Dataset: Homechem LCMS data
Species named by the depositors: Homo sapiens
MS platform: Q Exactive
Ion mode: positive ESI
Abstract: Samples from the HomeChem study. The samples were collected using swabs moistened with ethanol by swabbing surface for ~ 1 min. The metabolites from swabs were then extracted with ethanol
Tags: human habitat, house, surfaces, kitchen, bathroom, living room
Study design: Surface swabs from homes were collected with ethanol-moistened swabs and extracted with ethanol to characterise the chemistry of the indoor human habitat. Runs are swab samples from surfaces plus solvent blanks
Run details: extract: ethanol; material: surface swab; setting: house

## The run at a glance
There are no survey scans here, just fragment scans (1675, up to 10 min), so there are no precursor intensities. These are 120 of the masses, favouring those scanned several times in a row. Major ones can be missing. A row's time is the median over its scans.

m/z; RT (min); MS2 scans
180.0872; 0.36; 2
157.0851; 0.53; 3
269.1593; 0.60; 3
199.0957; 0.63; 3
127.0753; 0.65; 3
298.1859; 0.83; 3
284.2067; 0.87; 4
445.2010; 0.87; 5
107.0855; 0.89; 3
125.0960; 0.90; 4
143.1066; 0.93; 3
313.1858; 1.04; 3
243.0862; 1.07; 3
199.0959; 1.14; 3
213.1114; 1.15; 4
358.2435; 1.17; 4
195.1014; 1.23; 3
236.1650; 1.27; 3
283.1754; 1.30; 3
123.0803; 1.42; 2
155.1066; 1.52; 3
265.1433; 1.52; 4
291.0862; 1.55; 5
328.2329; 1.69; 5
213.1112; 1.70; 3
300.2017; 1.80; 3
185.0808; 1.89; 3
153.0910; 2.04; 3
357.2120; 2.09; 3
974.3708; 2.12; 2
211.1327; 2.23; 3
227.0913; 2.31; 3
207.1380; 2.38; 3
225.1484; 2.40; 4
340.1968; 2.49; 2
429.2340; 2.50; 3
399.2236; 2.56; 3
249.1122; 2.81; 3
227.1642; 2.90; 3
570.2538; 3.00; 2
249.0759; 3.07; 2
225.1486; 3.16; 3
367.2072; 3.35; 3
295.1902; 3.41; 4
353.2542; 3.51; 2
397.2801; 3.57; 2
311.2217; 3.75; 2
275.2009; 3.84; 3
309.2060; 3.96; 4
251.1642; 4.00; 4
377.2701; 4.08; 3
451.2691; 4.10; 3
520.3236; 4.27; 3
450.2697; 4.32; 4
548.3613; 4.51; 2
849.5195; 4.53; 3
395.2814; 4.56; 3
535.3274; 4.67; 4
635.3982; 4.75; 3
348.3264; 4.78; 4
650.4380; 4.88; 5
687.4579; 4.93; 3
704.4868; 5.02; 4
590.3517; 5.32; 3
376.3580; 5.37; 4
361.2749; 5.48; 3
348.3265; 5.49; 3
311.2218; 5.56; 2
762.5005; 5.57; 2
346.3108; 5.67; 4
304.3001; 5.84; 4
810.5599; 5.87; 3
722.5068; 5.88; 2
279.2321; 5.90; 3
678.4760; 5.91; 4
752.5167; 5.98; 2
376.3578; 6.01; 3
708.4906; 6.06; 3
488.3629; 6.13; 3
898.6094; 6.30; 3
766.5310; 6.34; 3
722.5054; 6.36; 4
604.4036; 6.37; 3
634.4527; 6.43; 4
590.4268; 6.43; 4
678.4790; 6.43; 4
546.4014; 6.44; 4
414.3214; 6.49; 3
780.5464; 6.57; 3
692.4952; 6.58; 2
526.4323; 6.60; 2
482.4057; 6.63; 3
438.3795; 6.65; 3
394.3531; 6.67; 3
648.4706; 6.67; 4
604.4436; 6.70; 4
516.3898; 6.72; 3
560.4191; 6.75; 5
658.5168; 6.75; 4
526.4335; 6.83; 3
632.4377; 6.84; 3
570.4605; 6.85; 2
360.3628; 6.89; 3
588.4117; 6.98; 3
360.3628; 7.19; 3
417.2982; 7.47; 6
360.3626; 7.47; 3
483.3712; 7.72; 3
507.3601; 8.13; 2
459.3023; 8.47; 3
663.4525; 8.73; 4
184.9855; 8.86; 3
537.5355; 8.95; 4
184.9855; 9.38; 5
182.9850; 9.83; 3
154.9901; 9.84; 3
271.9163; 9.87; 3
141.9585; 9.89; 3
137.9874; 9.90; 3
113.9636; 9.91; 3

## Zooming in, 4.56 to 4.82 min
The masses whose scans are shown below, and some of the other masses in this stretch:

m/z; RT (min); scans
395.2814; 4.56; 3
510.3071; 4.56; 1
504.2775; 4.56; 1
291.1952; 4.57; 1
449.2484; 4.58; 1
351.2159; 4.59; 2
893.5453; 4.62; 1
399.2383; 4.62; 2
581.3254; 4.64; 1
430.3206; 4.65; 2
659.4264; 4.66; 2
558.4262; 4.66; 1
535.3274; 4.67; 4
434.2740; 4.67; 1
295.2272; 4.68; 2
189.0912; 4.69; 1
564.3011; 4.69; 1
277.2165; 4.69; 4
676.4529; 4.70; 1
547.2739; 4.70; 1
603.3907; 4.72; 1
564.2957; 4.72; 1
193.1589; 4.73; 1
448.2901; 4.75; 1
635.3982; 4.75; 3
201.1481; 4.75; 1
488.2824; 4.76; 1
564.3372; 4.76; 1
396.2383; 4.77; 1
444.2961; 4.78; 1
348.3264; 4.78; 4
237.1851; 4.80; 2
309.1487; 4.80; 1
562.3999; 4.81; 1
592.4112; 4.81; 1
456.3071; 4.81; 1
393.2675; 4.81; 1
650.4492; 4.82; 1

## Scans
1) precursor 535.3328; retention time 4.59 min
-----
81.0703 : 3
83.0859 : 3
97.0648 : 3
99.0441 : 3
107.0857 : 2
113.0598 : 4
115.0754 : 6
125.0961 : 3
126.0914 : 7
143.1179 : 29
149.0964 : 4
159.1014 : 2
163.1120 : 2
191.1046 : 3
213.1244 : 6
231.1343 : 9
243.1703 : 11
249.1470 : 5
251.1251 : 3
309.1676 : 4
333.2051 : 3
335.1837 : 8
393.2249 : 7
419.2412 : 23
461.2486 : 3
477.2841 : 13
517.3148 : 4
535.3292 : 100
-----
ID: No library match. No confident formula. Small ions: 163.1120 C11H15O+, 159.1014 C8H15O3+, 149.0964 C10H13O+, 143.1179 C7H15N2O+, 126.0914 C7H12NO+, 125.0961 C8H13O+, 115.0754 C6H11O2+, 113.0598 C6H9O2+, 107.0857 C8H11+, 99.0441 C5H7O2+, 97.0648 C6H9O+, 83.0859 C6H11+, 81.0703 C6H9+.

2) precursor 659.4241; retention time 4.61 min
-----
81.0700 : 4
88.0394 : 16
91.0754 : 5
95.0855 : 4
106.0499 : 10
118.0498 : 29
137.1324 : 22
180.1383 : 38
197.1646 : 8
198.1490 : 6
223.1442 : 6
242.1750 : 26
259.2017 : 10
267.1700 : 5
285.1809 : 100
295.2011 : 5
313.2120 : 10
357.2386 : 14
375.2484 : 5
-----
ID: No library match. Tentative formulas, best first: C32H59N4O10+ 0.24; C37H59N2O8+ 0.15. Small ions: 137.1324 C10H17+, 118.0498 C4H8NO3+, 106.0499 C3H8NO3+, 88.0394 C3H6NO2+.

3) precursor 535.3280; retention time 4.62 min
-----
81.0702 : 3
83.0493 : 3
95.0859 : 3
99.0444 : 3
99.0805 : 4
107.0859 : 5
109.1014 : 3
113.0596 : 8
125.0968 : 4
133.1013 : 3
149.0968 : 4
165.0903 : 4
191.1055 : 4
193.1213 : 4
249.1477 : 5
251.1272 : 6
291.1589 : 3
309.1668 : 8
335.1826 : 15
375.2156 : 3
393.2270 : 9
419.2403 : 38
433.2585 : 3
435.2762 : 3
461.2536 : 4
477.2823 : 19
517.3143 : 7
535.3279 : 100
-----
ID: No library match. No confident formula. Small ions: 149.0968 C10H13O+, 133.1013 C10H13+, 125.0968 C8H13O+, 113.0596 C6H9O2+, 109.1014 C8H13+, 107.0859 C8H11+, 99.0805 C6H11O+, 99.0444 C5H7O2+, 95.0859 C7H11+, 83.0493 C5H7O+, 81.0702 C6H9+.

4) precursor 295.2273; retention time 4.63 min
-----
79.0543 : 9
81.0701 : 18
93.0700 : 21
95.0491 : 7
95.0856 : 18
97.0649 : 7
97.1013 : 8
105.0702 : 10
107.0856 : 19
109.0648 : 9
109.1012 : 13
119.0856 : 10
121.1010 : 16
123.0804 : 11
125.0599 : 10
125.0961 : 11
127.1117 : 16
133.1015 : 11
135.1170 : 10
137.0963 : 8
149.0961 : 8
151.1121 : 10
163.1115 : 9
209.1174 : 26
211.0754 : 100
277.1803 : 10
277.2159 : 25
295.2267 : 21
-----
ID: Likely formula C18H30O3 ([M+H]+, ion C18H31O3+).
Assigned peaks: 79.0543 = C6H7+; 81.0701 = C6H9+; 93.0700 = C7H9+; 95.0491 = C6H7O+; 95.0856 = C7H11+; 97.0649 = C6H9O+; 97.1013 = C7H13+; 105.0702 = C8H9+; 107.0856 = C8H11+; 109.0648 = C7H9O+; 109.1012 = C8H13+; 119.0856 = C9H11+; 121.1010 = C9H13+; 123.0804 = C8H11O+; 125.0599 = C7H9O2+; 125.0961 = C8H13O+; 127.1117 = C8H15O+; 133.1015 = C10H13+; 135.1170 = C10H15+; 137.0963 = C9H13O+; 149.0961 = C10H13O+; 151.1121 = C10H15O+; 163.1115 = C11H15O+; 209.1174 = C12H17O3+ (C6H14 lost); 277.2159 = C18H29O2+ (H2O lost); 295.2267 = precursor

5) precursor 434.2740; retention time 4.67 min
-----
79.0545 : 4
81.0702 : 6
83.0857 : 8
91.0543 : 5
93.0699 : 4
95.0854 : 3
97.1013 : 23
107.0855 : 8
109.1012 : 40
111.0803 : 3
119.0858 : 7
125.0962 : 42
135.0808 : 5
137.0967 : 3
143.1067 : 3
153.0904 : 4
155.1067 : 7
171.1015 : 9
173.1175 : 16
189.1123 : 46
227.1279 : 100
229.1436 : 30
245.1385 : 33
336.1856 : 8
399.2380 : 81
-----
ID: Likely formula C21H36O8 ([M+NH4]+, ion C21H40NO8+).
Assigned peaks: 81.0702 = C6H9+; 83.0857 = C6H11+; 91.0543 = C7H7+; 93.0699 = C7H9+; 97.1013 = C7H13+; 107.0855 = C8H11+; 109.1012 = C8H13+; 119.0858 = C9H11+; 125.0962 = C8H13O+; 135.0808 = C9H11O+; 153.0904 = C9H13O2+; 155.1067 = C9H15O2+; 171.1015 = C9H15O3+; 173.1175 = C9H17O3+; 189.1123 = C9H17O4+; 227.1279 = C12H19O4+; 229.1436 = C12H21O4+; 245.1385 = C12H21O5+; 399.2380 = C21H35O7+ (H2O + NH3 lost)

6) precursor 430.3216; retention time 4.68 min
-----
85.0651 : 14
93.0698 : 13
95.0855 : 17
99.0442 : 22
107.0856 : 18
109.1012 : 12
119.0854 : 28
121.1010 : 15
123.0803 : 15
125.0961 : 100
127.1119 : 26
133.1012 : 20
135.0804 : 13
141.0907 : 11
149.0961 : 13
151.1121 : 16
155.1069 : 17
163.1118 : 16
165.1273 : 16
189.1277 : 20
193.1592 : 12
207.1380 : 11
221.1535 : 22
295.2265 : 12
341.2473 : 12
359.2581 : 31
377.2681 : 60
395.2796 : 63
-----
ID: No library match. No confident formula. Small ions: 165.1273 C11H17O+, 163.1118 C11H15O+, 155.1069 C9H15O2+, 151.1121 C10H15O+, 149.0961 C10H13O+, 135.0804 C9H11O+, 133.1012 C10H13+, 127.1119 C8H15O+, 125.0961 C8H13O+, 123.0803 C8H11O+, 121.1010 C9H13+, 119.0854 C9H11+, 109.1012 C8H13+, 107.0856 C8H11+, 99.0442 C5H7O2+, 95.0855 C7H11+, 93.0698 C7H9+, 85.0651 C5H9O+.

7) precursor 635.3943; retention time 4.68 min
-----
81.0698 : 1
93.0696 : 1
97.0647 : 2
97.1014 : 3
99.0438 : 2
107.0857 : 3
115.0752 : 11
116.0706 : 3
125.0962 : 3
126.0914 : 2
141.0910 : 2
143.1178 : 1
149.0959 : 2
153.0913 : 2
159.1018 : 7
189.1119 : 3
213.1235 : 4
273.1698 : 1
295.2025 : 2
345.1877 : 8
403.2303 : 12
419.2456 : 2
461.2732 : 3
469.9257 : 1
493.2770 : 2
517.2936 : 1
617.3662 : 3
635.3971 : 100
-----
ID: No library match. No confident formula. Small ions: 159.1018 C8H15O3+, 153.0913 C9H13O2+, 143.1178 C7H15N2O+, 141.0910 C8H13O2+, 126.0914 C7H12NO+, 125.0962 C8H13O+, 116.0706 C5H10NO2+, 115.0752 C6H11O2+, 107.0857 C8H11+, 97.1014 C7H13+, 97.0647 C6H9O+, 93.0696 C7H9+, 81.0698 C6H9+.

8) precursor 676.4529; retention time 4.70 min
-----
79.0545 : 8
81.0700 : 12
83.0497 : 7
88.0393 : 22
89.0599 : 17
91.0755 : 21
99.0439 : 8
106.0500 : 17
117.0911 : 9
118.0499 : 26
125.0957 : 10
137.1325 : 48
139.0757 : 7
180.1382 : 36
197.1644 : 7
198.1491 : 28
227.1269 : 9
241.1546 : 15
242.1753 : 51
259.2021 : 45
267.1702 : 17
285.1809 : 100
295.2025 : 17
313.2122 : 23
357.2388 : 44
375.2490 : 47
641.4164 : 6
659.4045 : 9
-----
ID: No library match. Tentative formulas, best first: C37H62N3O8+ 0.39. Small ions: 139.0757 C8H11O2+, 137.1325 C10H17+, 118.0499 C4H8NO3+, 117.0911 C6H13O2+, 106.0500 C3H8NO3+, 99.0439 C5H7O2+, 91.0755 C4H11O2+, 89.0599 C4H9O2+, 88.0393 C3H6NO2+, 83.0497 C5H7O+, 81.0700 C6H9+, 79.0545 C6H7+. Commonly read as 89.0599 (polyethylene glycol unit), though other structures fit.

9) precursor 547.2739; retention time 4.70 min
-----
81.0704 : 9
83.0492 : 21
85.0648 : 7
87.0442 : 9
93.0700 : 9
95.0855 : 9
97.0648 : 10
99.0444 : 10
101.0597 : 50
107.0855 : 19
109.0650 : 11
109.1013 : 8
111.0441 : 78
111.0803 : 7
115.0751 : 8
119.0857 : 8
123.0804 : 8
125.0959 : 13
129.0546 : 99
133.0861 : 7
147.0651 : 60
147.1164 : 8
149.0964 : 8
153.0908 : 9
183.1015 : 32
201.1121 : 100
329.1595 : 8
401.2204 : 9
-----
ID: Likely formula C26H42O12 ([M+H]+, ion C26H43O12+). Likely class: Carboxylic acids and derivatives.
Ranked candidates for C26H42O12 [M+H]+: O=C(O)CCCCC(=O)OCCCCOC(=O)CCCCC(=O)OCCCCOC(=O)CCCCC(=O)O (in silico) (16%); other (84%)
Assigned peaks: 81.0704 = C6H9+; 83.0492 = C5H7O+; 85.0648 = C5H9O+; 87.0442 = C4H7O2+; 93.0700 = C7H9+; 95.0855 = C7H11+; 97.0648 = C6H9O+; 99.0444 = C5H7O2+; 101.0597 = C5H9O2+; 107.0855 = C8H11+; 109.0650 = C7H9O+; 109.1013 = C8H13+; 111.0441 = C6H7O2+; 111.0803 = C7H11O+; 115.0751 = C6H11O2+; 119.0857 = C9H11+; 123.0804 = C8H11O+; 125.0959 = C8H13O+; 129.0546 = C6H9O3+; 133.0861 = C6H13O3+; 147.0651 = C6H11O4+; 147.1164 = C11H15+; 149.0964 = C10H13O+; 153.0908 = C9H13O2+; 183.1015 = C10H15O3+; 201.1121 = C10H17O4+; 329.1595 = C16H25O7+

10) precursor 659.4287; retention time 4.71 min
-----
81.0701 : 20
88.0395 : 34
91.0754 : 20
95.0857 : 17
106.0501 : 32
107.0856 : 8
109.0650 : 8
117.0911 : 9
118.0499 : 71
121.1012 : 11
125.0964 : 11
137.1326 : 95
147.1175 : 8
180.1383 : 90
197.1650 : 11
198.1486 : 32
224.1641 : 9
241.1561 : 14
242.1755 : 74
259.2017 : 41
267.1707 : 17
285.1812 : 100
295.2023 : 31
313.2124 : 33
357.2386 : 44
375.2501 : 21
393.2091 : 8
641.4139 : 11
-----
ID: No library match. Tentative formulas, best first: C37H59N2O8+ 0.14. Small ions: 147.1175 C11H15+, 137.1326 C10H17+, 125.0964 C8H13O+, 121.1012 C9H13+, 118.0499 C4H8NO3+, 117.0911 C6H13O2+, 109.0650 C7H9O+, 107.0856 C8H11+, 106.0501 C3H8NO3+, 95.0857 C7H11+, 91.0754 C4H11O2+, 88.0395 C3H6NO2+, 81.0701 C6H9+.

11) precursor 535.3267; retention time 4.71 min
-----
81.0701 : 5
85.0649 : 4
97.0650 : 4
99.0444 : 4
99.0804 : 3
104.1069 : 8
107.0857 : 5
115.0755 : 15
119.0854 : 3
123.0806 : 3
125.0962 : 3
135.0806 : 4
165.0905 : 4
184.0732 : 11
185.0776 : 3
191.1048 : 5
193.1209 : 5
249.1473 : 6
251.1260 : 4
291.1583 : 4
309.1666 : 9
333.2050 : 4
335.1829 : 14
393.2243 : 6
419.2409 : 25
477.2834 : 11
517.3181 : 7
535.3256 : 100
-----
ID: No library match. No confident formula. Small ions: 135.0806 C9H11O+, 125.0962 C8H13O+, 123.0806 C8H11O+, 119.0854 C9H11+, 115.0755 C6H11O2+, 107.0857 C8H11+, 104.1069 C5H14NO+, 99.0804 C6H11O+, 99.0444 C5H7O2+, 97.0650 C6H9O+, 85.0649 C5H9O+, 81.0701 C6H9+. Commonly read as 104.1069 (choline), though other structures fit.

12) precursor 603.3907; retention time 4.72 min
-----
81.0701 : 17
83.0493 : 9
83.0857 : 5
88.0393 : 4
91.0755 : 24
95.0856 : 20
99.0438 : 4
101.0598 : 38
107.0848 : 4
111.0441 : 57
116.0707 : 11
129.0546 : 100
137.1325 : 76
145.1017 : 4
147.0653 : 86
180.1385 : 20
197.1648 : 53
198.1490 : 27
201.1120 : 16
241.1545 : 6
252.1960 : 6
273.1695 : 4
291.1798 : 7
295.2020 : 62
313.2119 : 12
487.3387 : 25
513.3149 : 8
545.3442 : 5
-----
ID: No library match. Tentative formulas, best first: C36H51N4O4+ 0.11. Small ions: 147.0653 C6H11O4+, 137.1325 C10H17+, 129.0546 C6H9O3+, 116.0707 C5H10NO2+, 111.0441 C6H7O2+, 101.0598 C5H9O2+, 95.0856 C7H11+, 91.0755 C4H11O2+, 83.0493 C5H7O+, 81.0701 C6H9+.

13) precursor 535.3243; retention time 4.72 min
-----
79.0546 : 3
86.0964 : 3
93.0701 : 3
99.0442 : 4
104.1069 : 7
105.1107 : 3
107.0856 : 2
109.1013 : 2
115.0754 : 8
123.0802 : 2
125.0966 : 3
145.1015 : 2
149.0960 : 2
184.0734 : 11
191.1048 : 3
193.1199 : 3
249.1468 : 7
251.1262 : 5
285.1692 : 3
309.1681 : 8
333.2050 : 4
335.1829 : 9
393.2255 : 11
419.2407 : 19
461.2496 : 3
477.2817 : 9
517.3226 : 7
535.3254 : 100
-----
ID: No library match. No confident formula. Small ions: 149.0960 C10H13O+, 145.1015 C11H13+, 125.0966 C8H13O+, 123.0802 C8H11O+, 115.0754 C6H11O2+, 109.1013 C8H13+, 107.0856 C8H11+, 104.1069 C5H14NO+, 99.0442 C5H7O2+, 93.0701 C7H9+, 86.0964 C5H12N+, 79.0546 C6H7+. Commonly read as 104.1069 (choline), though other structures fit.

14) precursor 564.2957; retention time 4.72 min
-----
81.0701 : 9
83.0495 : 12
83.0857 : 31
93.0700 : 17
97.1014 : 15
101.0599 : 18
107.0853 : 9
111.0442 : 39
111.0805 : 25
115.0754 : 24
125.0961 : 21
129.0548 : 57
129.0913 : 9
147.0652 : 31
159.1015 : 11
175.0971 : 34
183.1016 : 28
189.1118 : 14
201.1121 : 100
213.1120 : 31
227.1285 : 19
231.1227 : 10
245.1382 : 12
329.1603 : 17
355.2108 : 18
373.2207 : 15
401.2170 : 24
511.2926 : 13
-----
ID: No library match. Tentative formulas, best first: C33H42NO7+ 0.74. Assuming C33H42NO7+: fragment formulas: 373.2207 C19H33O7+, 355.2108 C19H31O6+, 329.1603 C16H25O7+, 245.1382 C12H21O5+, 231.1227 C11H19O5+, 227.1285 C12H19O4+, 213.1120 C11H17O4+, 201.1121 C10H17O4+, 189.1118 C9H17O4+, 183.1016 C10H15O3+, 175.0971 C8H15O4+, 159.1015 C8H15O3+, 147.0652 C6H11O4+, 129.0913 C7H13O2+, 129.0548 C6H9O3+, 125.0961 C8H13O+, 115.0754 C6H11O2+, 111.0805 C7H11O+, 111.0442 C6H7O2+, 107.0853 C8H11+, 101.0599 C5H9O2+, 97.1014 C7H13+, 93.0700 C7H9+, 83.0857 C6H11+, 83.0495 C5H7O+, 81.0701 C6H9+.

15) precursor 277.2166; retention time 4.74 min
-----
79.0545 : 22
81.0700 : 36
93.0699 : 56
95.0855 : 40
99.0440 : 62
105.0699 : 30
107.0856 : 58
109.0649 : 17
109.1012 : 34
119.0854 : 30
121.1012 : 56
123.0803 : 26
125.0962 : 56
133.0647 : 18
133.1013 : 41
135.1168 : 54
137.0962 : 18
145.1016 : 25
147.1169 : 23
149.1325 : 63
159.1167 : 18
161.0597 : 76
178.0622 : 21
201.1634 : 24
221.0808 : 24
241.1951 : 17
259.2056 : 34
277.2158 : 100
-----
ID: The ion is C18H29O2+.
Assigned peaks: 79.0545 = C6H7+; 81.0700 = C6H9+; 93.0699 = C7H9+; 95.0855 = C7H11+; 99.0440 = C5H7O2+; 105.0699 = C8H9+; 107.0856 = C8H11+; 109.0649 = C7H9O+; 109.1012 = C8H13+; 119.0854 = C9H11+; 121.1012 = C9H13+; 123.0803 = C8H11O+; 125.0962 = C8H13O+; 133.0647 = C9H9O+; 133.1013 = C10H13+; 135.1168 = C10H15+; 137.0962 = C9H13O+; 145.1016 = C11H13+; 147.1169 = C11H15+; 149.1325 = C11H17+; 159.1167 = C12H15+; 201.1634 = C15H21+ (C3H8O2 lost); 241.1951 = C18H25+ (2 H2O lost); 259.2056 = C18H27O+ (H2O lost); 277.2158 = precursor

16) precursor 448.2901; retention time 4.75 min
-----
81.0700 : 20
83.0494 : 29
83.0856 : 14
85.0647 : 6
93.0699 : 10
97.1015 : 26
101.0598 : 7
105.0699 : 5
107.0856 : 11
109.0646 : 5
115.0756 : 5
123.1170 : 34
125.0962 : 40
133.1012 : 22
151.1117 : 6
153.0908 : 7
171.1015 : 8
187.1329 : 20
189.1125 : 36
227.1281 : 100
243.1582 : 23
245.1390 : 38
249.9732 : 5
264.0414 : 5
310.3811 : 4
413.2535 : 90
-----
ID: Ion formula probably C22H42NO8+.
Assigned peaks: 81.0700 = C6H9+; 83.0494 = C5H7O+; 83.0856 = C6H11+; 85.0647 = C5H9O+; 93.0699 = C7H9+; 97.1015 = C7H13+; 101.0598 = C5H9O2+; 105.0699 = C8H9+; 107.0856 = C8H11+; 109.0646 = C7H9O+; 115.0756 = C6H11O2+; 123.1170 = C9H15+; 125.0962 = C8H13O+; 133.1012 = C10H13+; 151.1117 = C10H15O+; 153.0908 = C9H13O2+; 171.1015 = C9H15O3+; 187.1329 = C10H19O3+; 189.1125 = C9H17O4+; 227.1281 = C12H19O4+; 243.1582 = C13H23O4+; 245.1390 = C12H21O5+; 413.2535 = C22H37O7+ (H2O + NH3 lost)

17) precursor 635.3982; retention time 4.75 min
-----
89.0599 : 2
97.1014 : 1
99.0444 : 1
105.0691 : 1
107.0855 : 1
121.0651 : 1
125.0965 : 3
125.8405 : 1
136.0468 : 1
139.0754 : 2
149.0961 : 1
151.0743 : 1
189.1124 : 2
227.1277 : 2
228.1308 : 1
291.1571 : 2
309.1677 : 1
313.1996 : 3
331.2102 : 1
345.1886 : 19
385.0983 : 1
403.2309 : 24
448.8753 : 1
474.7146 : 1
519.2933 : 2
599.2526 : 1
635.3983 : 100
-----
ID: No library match. No confident formula. Small ions: 125.0965 C8H13O+, 107.0855 C8H11+, 99.0444 C5H7O2+, 89.0599 C4H9O2+.

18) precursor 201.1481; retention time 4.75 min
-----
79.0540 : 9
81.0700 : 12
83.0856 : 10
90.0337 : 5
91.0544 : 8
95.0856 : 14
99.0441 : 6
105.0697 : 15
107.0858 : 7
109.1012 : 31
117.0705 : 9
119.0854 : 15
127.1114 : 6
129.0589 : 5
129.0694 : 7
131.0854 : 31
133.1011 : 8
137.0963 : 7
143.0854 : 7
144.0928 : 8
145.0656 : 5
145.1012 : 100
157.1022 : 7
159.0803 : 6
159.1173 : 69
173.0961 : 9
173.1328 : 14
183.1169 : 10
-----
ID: Ion formula probably C11H21O3+. A better scan would help confirm this.

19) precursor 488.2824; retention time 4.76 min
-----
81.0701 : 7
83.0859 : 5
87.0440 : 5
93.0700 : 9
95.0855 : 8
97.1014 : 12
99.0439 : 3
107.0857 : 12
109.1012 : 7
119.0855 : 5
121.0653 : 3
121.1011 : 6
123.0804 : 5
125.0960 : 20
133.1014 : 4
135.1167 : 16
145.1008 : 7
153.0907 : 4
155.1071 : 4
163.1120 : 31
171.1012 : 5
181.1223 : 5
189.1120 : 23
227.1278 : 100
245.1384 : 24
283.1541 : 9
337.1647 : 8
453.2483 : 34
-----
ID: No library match. No confident formula. Small ions: 163.1120 C11H15O+, 145.1008 C11H13+, 135.1167 C10H15+, 125.0960 C8H13O+, 121.1011 C9H13+, 119.0855 C9H11+, 109.1012 C8H13+, 107.0857 C8H11+, 97.1014 C7H13+, 95.0855 C7H11+, 93.0700 C7H9+, 87.0440 C4H7O2+, 83.0859 C6H11+, 81.0701 C6H9+.

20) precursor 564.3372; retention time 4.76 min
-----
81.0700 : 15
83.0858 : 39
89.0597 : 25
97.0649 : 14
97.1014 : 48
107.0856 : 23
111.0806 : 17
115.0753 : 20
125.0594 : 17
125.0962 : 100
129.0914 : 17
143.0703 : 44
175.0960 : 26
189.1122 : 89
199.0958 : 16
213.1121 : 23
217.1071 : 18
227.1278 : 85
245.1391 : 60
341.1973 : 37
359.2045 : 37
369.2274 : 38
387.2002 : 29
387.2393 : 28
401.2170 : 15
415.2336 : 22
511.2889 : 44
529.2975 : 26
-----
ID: Ion formula probably C27H50NO11+.
Assigned peaks: 81.0700 = C6H9+; 83.0858 = C6H11+; 89.0597 = C4H9O2+; 97.0649 = C6H9O+; 97.1014 = C7H13+; 107.0856 = C8H11+; 111.0806 = C7H11O+; 115.0753 = C6H11O2+; 125.0594 = C7H9O2+; 125.0962 = C8H13O+; 129.0914 = C7H13O2+; 143.0703 = C7H11O3+; 175.0960 = C8H15O4+; 189.1122 = C9H17O4+; 199.0958 = C10H15O4+; 213.1121 = C11H17O4+; 217.1071 = C10H17O5+; 227.1278 = C12H19O4+; 245.1391 = C12H21O5+; 341.1973 = C18H29O6+; 369.2274 = C20H33O6+; 387.2002 = C19H31O8+; 387.2393 = C20H35O7+; 401.2170 = C20H33O8+; 415.2336 = C21H35O8+; 511.2889 = C27H43O9+ (2 H2O + NH3 lost)

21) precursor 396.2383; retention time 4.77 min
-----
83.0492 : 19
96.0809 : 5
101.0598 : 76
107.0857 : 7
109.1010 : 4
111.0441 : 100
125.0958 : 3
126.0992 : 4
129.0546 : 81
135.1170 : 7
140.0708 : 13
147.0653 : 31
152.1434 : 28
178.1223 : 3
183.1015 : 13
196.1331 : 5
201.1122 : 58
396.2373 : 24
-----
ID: Ion formula probably C21H34NO6+. Another ion of the same compound would help confirm this.
Assigned peaks: 83.0492 = C5H7O+; 96.0809 = C6H10N+; 101.0598 = C5H9O2+; 107.0857 = C8H11+; 111.0441 = C6H7O2+; 129.0546 = C6H9O3+; 135.1170 = C10H15+; 140.0708 = C7H10NO2+; 147.0653 = C6H11O4+; 152.1434 = C10H18N+; 183.1015 = C10H15O3+; 196.1331 = C11H18NO2+; 201.1122 = C10H17O4+; 396.2373 = precursor

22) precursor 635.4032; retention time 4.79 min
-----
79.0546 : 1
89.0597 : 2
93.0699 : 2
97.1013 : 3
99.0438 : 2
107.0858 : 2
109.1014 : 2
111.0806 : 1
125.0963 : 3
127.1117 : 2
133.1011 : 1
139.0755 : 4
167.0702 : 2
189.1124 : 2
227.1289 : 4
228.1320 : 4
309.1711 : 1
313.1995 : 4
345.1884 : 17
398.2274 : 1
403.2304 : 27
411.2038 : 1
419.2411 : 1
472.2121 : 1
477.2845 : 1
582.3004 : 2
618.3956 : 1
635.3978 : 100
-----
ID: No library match. No confident formula. Small ions: 127.1117 C8H15O+, 125.0963 C8H13O+, 109.1014 C8H13+, 107.0858 C8H11+, 99.0438 C5H7O2+, 97.1013 C7H13+, 93.0699 C7H9+, 89.0597 C4H9O2+.

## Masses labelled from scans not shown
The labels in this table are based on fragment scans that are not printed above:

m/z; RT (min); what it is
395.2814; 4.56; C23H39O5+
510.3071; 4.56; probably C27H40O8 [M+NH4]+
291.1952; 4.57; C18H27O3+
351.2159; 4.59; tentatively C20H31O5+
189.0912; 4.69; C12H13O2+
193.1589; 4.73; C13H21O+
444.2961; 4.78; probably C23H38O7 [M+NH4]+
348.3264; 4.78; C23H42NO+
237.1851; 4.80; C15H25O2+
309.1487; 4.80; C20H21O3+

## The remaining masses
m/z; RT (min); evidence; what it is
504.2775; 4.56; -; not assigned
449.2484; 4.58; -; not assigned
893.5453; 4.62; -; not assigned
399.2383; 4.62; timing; probably [M+H-H2O]+ of the molecule that gives 434.2740 (C21H36O8)
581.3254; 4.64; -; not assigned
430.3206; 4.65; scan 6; not assigned
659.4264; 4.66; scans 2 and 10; not assigned
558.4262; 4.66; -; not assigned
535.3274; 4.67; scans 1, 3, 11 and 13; not assigned
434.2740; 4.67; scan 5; probably C21H36O8 [M+NH4]+
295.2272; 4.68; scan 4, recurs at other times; probably C18H30O3 [M+H]+ (perhaps background, or a peak's tail)
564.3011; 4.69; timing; probably [M+NH4]+ of the molecule that gives 547.2739 (C26H42O12)
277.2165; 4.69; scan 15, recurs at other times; C18H29O2+ (perhaps background, or a peak's tail)
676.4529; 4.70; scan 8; not assigned
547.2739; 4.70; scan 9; probably C26H42O12 [M+H]+
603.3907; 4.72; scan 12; not assigned
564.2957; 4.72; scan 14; not assigned
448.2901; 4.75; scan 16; tentatively C22H42NO8+
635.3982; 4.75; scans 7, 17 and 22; not assigned
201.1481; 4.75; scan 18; tentatively C11H21O3+
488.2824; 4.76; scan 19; not assigned
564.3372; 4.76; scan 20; tentatively C27H50NO11+
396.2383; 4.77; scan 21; tentatively C21H34NO6+
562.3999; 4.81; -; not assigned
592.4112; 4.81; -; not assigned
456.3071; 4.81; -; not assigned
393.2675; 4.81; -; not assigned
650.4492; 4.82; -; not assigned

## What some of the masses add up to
- At 4.67 min, 2 masses probably come from one molecule, C21H36O8: 434.2740 [M+NH4]+ and 399.2383 [M+H-H2O]+.
- At 4.70 min, 2 masses probably come from one molecule, C26H42O12: 547.2739 [M+H]+ and 564.3011 [M+NH4]+.